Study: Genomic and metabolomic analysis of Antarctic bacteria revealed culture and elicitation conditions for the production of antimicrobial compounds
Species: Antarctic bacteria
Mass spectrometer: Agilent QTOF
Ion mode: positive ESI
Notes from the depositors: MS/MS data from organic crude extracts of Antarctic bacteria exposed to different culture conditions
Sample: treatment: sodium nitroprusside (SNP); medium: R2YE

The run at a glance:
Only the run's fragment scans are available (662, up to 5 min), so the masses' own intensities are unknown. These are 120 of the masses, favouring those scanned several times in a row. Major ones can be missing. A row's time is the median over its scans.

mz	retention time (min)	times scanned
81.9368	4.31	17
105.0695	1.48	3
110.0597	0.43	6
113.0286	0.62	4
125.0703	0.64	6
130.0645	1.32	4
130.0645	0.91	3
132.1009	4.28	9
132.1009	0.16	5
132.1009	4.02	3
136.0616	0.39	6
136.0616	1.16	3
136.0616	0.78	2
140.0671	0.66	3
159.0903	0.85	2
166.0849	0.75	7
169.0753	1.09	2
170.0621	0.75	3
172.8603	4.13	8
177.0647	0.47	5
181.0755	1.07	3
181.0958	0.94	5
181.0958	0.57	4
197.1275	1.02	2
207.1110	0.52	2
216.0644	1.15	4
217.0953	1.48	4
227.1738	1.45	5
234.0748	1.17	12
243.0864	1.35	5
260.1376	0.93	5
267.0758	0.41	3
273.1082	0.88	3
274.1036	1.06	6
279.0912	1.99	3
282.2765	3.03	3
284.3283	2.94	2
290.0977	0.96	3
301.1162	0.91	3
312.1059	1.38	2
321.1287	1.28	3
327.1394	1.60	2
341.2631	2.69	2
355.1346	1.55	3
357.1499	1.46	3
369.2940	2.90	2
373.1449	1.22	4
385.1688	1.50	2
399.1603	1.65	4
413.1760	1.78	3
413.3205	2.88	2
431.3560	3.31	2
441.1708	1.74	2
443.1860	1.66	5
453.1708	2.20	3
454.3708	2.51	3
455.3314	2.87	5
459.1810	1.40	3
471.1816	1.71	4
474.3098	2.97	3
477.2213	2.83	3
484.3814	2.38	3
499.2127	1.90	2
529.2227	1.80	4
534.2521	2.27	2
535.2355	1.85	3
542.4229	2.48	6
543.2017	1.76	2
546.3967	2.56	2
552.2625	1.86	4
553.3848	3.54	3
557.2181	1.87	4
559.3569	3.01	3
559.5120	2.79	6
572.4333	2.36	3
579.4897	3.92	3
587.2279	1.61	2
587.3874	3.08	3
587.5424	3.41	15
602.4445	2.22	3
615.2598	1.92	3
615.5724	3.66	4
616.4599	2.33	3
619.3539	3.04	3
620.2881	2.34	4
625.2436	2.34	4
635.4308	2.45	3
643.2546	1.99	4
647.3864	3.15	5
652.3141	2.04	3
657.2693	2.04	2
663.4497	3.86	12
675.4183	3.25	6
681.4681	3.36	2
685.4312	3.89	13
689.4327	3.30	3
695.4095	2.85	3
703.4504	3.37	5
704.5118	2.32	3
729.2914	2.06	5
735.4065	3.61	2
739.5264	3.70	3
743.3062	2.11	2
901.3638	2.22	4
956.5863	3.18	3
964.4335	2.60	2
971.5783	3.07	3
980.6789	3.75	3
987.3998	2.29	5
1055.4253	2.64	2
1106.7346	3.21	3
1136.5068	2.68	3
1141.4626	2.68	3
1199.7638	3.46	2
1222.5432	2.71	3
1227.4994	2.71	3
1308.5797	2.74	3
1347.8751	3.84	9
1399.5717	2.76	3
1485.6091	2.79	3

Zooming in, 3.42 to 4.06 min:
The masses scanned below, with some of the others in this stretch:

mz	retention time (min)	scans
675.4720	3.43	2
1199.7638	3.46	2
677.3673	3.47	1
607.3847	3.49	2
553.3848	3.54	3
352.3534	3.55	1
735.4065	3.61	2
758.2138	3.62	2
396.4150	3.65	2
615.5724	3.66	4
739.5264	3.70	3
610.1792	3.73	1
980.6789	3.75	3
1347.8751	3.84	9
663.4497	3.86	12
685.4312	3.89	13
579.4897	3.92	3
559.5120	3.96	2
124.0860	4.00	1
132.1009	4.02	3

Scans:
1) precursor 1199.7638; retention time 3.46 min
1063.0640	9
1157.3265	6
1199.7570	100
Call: Ion formula probably C73H108NaO12+. A better scan would help confirm this.

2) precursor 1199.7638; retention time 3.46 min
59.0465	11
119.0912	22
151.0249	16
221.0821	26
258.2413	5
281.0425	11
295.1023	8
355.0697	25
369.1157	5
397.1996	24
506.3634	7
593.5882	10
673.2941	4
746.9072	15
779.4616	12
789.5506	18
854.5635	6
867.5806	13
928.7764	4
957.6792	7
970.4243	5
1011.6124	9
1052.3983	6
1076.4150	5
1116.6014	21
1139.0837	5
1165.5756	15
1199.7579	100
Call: Likely Antioxidant 1010, CC(C)(C)c1cc(CCC(=O)OCC(COC(=O)CCc2cc(C(C)(C)C)c(O)c(C(C)(C)C)c2)(COC(=O)CCc2cc(C(C)(C)C)c(O)c(C(C)(C)C)c2)COC(=O)CCc2cc(C(C)(C)C)c(O)c(C(C)(C)C)c2)cc(C(C)(C)C)c1O (C73H108O12, [M+Na]+). Estimated probability 0.86. Class: Carboxylic acids and derivatives. A better scan would help confirm this.
Chance of each structure for C73H108O12 [M+Na]+: Antioxidant 1010, CC(C)(C)c1cc(CCC(=O)OCC(COC(=O)CCc2cc(C(C)(C)C)c(O)c(C(C)(C)C)c2)(COC(=O)CCc2cc(C(C)(C)C)c(O)c(C(C)(C)C)c2)COC(=O)CCc2cc(C(C)(C)C)c(O)c(C(C)(C)C)c2)cc(C(C)(C)C)c1O 0.86; not listed 0.14
Peak formulas, by exact mass: 221.0821 C12H13O4+; 295.1023 C11H19O9+; 1199.7579 C73H108NaO12+ (precursor)

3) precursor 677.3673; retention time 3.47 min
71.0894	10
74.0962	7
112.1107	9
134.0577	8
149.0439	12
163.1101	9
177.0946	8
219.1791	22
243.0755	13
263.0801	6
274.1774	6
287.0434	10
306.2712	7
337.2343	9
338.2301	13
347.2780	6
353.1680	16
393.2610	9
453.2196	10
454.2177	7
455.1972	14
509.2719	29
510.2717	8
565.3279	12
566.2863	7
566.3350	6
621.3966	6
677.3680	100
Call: Ion formula probably C41H49N4O5+. A better scan would help confirm this. Estimated probability 0.70.
Peak formulas, by exact mass: 74.0962 C4H12N+; 112.1107 C7H14N+; 163.1101 C11H15O+; 219.1791 C9H23N4O2+; 243.0755 C13H11N2O3+; 263.0801 C16H11N2O2+; 306.2712 C15H36N3O3+; 338.2301 C19H32NO4+; 454.2177 C33H28NO+; 510.2717 C32H36N3O3+ loss of C9H13NO2; 566.2863 C36H40NO5+ loss of C5H9N3; 566.3350 C36H44N3O3+ loss of C5H5NO2; 677.3680 C41H49N4O5+ (precursor)

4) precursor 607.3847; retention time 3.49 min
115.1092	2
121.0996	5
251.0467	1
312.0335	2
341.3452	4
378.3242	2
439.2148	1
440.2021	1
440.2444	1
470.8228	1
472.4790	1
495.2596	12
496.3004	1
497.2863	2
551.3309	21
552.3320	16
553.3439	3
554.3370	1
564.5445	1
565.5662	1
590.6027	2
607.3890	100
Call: C38H56O4P+; most likely C38H55O4P as [M+H]+. No structure assigned. A better scan would help confirm this. Estimated probability 0.81.
Chance of each structure for C38H55O4P [M+H]+: CC(C)(C)c1ccc(OP(=O)(Oc2ccc(C(C)(C)C)cc2C(C)(C)C)Oc2ccc(C(C)(C)C)cc2C(C)(C)C)cc1 (in silico) 0.12; not listed 0.88
Peak formulas, by exact mass: 121.0996 C9H13+; 495.2596 C30H40O4P+ loss of C8H16; 551.3309 C34H48O4P+ loss of C4H8; 553.3439 C34H50O4P+ loss of C4H6; 607.3890 C38H56O4P+ (precursor)

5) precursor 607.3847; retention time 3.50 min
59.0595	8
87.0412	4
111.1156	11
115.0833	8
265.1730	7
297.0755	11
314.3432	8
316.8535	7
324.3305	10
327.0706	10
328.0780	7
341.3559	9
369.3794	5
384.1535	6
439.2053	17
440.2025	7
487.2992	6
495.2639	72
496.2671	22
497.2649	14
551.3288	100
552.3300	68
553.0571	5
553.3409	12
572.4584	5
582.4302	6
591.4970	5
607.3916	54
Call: C38H56O4P+; most likely C38H55O4P as [M+H]+. No structure assigned. Estimated probability 0.78.
Chance of each structure for C38H55O4P [M+H]+: CC(C)(C)c1ccc(OP(=O)(Oc2ccc(C(C)(C)C)cc2C(C)(C)C)Oc2ccc(C(C)(C)C)cc2C(C)(C)C)cc1 (in silico) 0.17; (2-tert-butylphenyl) bis(2,4-ditert-butylphenyl) phosphate, CC(C)(C)c1ccc(OP(=O)(Oc2ccccc2C(C)(C)C)Oc2ccc(C(C)(C)C)cc2C(C)(C)C)c(C(C)(C)C)c1 0.03; not listed 0.80
Peak formulas, by exact mass: 111.1156 C8H15+; 439.2053 C26H32O4P+ loss of C12H24; 487.2992 C29H44O4P+ loss of C9H12; 495.2639 C30H40O4P+ loss of C8H16; 551.3288 C34H48O4P+ loss of C4H8; 553.3409 C34H50O4P+ loss of C4H6; 607.3916 C38H56O4P+ (precursor)

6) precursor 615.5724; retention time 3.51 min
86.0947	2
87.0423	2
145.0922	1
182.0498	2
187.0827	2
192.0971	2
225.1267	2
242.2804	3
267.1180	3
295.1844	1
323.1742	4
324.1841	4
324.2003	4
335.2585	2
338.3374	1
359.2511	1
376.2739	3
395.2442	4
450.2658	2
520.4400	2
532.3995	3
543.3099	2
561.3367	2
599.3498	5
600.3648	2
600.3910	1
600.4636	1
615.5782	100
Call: By mass alone: 87.0423 C4H7O2+, 86.0947 C5H12N+. Often a marker: 86.0947 (leucine or isoleucine immonium); isomers are possible.

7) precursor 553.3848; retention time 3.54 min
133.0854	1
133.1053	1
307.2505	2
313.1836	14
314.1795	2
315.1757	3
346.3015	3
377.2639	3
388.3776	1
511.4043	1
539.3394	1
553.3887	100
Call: Ion formula probably C33H54NaO5+. A better scan would help confirm this.

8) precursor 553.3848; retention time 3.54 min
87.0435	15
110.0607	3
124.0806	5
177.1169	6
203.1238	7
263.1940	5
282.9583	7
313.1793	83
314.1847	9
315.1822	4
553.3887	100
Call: Ion formula probably C30H58NaO5S+. Estimated probability 0.71.
Chance of each structure for C30H58O5S [M+Na]+: Didodecyl 3,3'-sulphinylbispropionate, CCCCCCCCCCCCOC(=O)CC[S+]([O-])CCC(=O)OCCCCCCCCCCCC 0.37; not listed 0.63
Peak formulas, by exact mass: 87.0435 C4H7O2+; 553.3887 C30H58NaO5S+ (precursor)

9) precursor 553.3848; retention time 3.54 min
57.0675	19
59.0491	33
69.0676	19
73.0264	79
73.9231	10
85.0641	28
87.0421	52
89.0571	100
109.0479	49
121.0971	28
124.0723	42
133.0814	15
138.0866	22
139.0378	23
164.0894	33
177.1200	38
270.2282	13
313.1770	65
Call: Ion formula probably C33H54NaO5+. A better scan would help confirm this.

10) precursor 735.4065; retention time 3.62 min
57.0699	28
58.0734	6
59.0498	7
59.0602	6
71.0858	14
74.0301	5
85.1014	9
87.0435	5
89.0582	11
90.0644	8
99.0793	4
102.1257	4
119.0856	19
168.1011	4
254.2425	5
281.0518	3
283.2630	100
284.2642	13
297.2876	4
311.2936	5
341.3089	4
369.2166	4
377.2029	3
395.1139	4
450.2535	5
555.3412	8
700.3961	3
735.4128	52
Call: By mass alone: 119.0856 C9H11+, 89.0582 C4H9O2+, 87.0435 C4H7O2+, 85.1014 C6H13+, 71.0858 C5H11+, 59.0602 C2H7N2+, 59.0498 C3H7O+, 57.0699 C4H9+.

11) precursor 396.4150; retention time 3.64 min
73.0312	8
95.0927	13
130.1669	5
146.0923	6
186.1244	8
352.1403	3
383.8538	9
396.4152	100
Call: Ion formula probably C26H54NO+. A better scan would help confirm this.

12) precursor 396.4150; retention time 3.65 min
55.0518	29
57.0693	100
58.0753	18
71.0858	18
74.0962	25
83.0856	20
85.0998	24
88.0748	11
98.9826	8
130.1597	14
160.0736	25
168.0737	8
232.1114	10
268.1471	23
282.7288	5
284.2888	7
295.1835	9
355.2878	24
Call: By mass alone: 130.1597 C8H20N+, 88.0748 C4H10NO+, 85.0998 C6H13+, 83.0856 C6H11+, 74.0962 C4H12N+, 71.0858 C5H11+, 57.0693 C4H9+. Candidate ion formulas, none certain: C26H54NO+, score 0.41.

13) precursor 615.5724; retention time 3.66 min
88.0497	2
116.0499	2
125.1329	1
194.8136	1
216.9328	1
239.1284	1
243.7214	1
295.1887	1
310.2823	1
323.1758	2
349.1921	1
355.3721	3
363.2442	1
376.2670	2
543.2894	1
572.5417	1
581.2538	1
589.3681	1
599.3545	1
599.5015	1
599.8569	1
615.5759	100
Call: By mass alone: 125.1329 C9H17+, 116.0499 C8H6N+.

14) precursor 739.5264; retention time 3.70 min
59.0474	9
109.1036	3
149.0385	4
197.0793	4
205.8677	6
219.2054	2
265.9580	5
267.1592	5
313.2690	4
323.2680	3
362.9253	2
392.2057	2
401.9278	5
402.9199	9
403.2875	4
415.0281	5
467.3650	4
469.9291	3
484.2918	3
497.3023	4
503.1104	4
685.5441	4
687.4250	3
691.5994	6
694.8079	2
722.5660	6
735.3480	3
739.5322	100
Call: By mass alone: 59.0474 C3H7O+.

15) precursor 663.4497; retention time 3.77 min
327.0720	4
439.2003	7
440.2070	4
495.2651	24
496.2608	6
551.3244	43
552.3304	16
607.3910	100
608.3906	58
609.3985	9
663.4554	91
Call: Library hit: Tris(2,4-di-tert-butylphenyl)phosphate; C42H63O4P; [M+H]+; CC(C)(C)c1cc(C(C)(C)C)ccc1OP(=O)(Oc1ccc(C(C)(C)C)cc1C(C)(C)C)Oc1ccc(C(C)(C)C)cc1C(C)(C)C. Compound class: Organic acids and derivatives / Organic phosphoric acids and derivatives.
Peak formulas, by exact mass: 439.2003 C26H32O4P+; 495.2651 C30H40O4P+ loss of C12H24; 551.3244 C34H48O4P+ loss of C8H16; 607.3910 C38H56O4P+ loss of C4H8; 609.3985 C38H58O4P+ loss of C4H6; 663.4554 C42H64O4P+ (precursor)

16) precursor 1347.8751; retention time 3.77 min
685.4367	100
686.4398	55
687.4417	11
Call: Elutes with scan 15, and together they fit one molecule, C42H63O4P, as [M+H]+ there and [2M+Na]+ here. That would make the ion C84H126NaO8P2+.

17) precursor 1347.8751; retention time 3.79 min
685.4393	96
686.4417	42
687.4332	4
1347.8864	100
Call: Comes out with scan 15, and together they fit one molecule, C42H63O4P, as [M+H]+ there and [2M+Na]+ here. The ion is then C84H126NaO8P2+.

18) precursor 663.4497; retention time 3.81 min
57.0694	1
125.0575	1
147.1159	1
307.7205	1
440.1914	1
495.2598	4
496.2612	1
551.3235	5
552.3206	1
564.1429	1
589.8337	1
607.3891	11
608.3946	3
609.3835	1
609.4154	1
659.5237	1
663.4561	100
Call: Likely Tris(2,4-di-tert-butylphenyl)phosphate, CC(C)(C)c1ccc(OP(=O)(Oc2ccc(C(C)(C)C)cc2C(C)(C)C)Oc2ccc(C(C)(C)C)cc2C(C)(C)C)c(C(C)(C)C)c1 (C42H63O4P, [M+H]+). Estimated probability 0.86. Class: Organic phosphoric acids and derivatives.
Chance of each structure for C42H63O4P [M+H]+: Tris(2,4-di-tert-butylphenyl)phosphate, CC(C)(C)c1ccc(OP(=O)(Oc2ccc(C(C)(C)C)cc2C(C)(C)C)Oc2ccc(C(C)(C)C)cc2C(C)(C)C)c(C(C)(C)C)c1 0.86; not listed 0.14
Peak formulas, by exact mass: 57.0694 C4H9+; 147.1159 C11H15+; 495.2598 C30H40O4P+ loss of C12H24; 551.3235 C34H48O4P+ loss of C8H16; 607.3891 C38H56O4P+ loss of C4H8; 663.4561 C42H64O4P+ (precursor)

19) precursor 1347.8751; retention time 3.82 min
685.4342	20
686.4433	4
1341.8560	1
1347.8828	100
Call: Elutes with scan 15, and the two masses fit one molecule, C42H63O4P, as [M+H]+ there and [2M+Na]+ here. That would make the ion C84H126NaO8P2+.

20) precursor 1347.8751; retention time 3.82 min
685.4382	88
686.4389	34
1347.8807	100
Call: Elutes with scan 15, and the two masses fit one molecule, C42H63O4P, as [M+H]+ there and [2M+Na]+ here. The ion is then C84H126NaO8P2+.

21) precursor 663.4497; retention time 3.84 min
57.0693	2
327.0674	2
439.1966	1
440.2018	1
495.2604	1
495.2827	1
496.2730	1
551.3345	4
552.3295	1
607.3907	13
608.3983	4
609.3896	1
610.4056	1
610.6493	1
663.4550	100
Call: Likely Tris(2,4-di-tert-butylphenyl)phosphate, CC(C)(C)c1ccc(OP(=O)(Oc2ccc(C(C)(C)C)cc2C(C)(C)C)Oc2ccc(C(C)(C)C)cc2C(C)(C)C)c(C(C)(C)C)c1 (C42H63O4P, [M+H]+). Estimated probability 0.86. Class: Organic phosphoric acids and derivatives.
Chance of each structure for C42H63O4P [M+H]+: Tris(2,4-di-tert-butylphenyl)phosphate, CC(C)(C)c1ccc(OP(=O)(Oc2ccc(C(C)(C)C)cc2C(C)(C)C)Oc2ccc(C(C)(C)C)cc2C(C)(C)C)c(C(C)(C)C)c1 0.86; not listed 0.14
Peak formulas, by exact mass: 57.0693 C4H9+; 495.2604 C30H40O4P+ loss of C12H24; 607.3907 C38H56O4P+ loss of C4H8; 663.4550 C42H64O4P+ (precursor)

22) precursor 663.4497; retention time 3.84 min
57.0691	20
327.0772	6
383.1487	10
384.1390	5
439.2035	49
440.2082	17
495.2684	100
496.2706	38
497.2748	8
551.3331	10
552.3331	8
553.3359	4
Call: By mass alone: 57.0691 C4H9+. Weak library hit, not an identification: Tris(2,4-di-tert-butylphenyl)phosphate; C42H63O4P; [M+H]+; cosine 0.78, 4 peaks.

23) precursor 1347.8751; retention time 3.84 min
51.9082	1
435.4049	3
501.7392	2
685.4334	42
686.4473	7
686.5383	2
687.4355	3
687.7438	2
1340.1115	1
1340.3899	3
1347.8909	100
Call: Appears at about the same time as scan 15, and the two masses fit one molecule, C42H63O4P, as [M+H]+ there and [2M+Na]+ here. The ion is then C84H126NaO8P2+.

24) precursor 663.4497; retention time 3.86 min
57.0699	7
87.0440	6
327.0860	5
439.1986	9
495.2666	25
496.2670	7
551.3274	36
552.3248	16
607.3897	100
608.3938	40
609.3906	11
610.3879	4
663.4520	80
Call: Level 3: C42H63O4P | [M+H]+ | Tris(2,4-di-tert-butylphenyl)phosphate or isomer | CC(C)(C)c1ccc(OP(=O)(Oc2ccc(C(C)(C)C)cc2C(C)(C)C)Oc2ccc(C(C)(C)C)cc2C(C)(C)C)c(C(C)(C)C)c1.
Peak formulas, by exact mass: 495.2666 C30H40O4P+ loss of C12H24; 551.3274 C34H48O4P+ loss of C8H16; 607.3897 C38H56O4P+ loss of C4H8; 663.4520 C42H64O4P+ (precursor)

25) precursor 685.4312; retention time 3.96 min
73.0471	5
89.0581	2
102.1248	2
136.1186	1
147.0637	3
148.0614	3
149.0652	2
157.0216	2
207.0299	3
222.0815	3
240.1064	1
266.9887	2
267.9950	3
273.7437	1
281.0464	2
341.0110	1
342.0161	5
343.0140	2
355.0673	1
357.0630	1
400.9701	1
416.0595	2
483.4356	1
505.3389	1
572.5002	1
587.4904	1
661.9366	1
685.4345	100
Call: Elutes with scan 15, and together they fit one molecule, C42H63O4P, as [M+H]+ there and [M+Na]+ here. That would make the ion C42H63NaO4P+.

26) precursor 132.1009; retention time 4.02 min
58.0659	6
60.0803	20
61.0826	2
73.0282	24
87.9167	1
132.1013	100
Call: Composition C6H14NO2+; not identified further. Estimated probability 1.00.
Chance of each structure: 2-formyloxyethyl(trimethyl)azanium, C[N+](C)(C)CCOC=O as [M]+ 0.18; Beta-alanine betaine, C[N+](C)(C)CCC(=O)[O-] as [M+H]+ 0.05; not listed 0.77
Peak formulas, by exact mass: 58.0659 C3H8N+ loss of C3H6O2; 60.0803 C3H10N+ loss of C3H4O2; 73.0282 C3H5O2+ loss of C3H9N; 132.1013 C6H14NO2+ (precursor)

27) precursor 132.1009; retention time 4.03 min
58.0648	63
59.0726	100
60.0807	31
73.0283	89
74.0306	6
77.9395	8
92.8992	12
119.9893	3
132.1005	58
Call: Composition C6H14NO2+; not identified further. Estimated probability 1.00. Class: Organonitrogen compounds.
Chance of each structure for C6H13NO2 [M+H]+: Beta-alanine betaine, C[N+](C)(C)CCC(=O)[O-] 0.53; not listed 0.47
Peak formulas, by exact mass: 58.0648 C3H8N+ loss of C3H6O2; 60.0807 C3H10N+ loss of C3H4O2; 73.0283 C3H5O2+ loss of C3H9N; 132.1005 C6H14NO2+ (precursor)

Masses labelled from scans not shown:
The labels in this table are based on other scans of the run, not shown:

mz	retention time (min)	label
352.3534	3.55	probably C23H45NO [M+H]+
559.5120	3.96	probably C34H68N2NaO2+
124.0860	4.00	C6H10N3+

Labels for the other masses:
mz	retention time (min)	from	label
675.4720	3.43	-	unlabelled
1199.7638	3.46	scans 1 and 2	likely Antioxidant 1010, C73H108O12 [M+Na]+, usually a lab contaminant
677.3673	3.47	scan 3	tentatively C41H49N4O5+
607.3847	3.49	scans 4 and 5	probably C38H55O4P [M+H]+
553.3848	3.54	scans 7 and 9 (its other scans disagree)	tentatively C33H54NaO5+
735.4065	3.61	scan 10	unlabelled
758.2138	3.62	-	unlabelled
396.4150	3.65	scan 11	tentatively C26H54NO+
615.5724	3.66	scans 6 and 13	unlabelled
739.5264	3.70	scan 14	unlabelled
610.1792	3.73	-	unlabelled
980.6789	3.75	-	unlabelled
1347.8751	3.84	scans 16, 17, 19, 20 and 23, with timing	probably [2M+Na]+ of the molecule that gives 663.4497 (putatively Tris(2,4-di-tert-butylphenyl)phosphate), usually a lab contaminant
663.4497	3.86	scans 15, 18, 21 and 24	putatively Tris(2,4-di-tert-butylphenyl)phosphate, C42H63O4P [M+H]+, usually a lab contaminant
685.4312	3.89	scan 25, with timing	probably [M+Na]+ of the molecule that gives 663.4497 (putatively Tris(2,4-di-tert-butylphenyl)phosphate), usually a lab contaminant
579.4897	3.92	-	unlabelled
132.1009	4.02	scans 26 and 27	C6H14NO2+

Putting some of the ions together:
- At 3.86 min, 3 masses probably come from one molecule, putatively Tris(2,4-di-tert-butylphenyl)phosphate (C42H63O4P), usually a lab contaminant: 663.4497 [M+H]+, 685.4312 [M+Na]+ and 1347.8751 [2M+Na]+.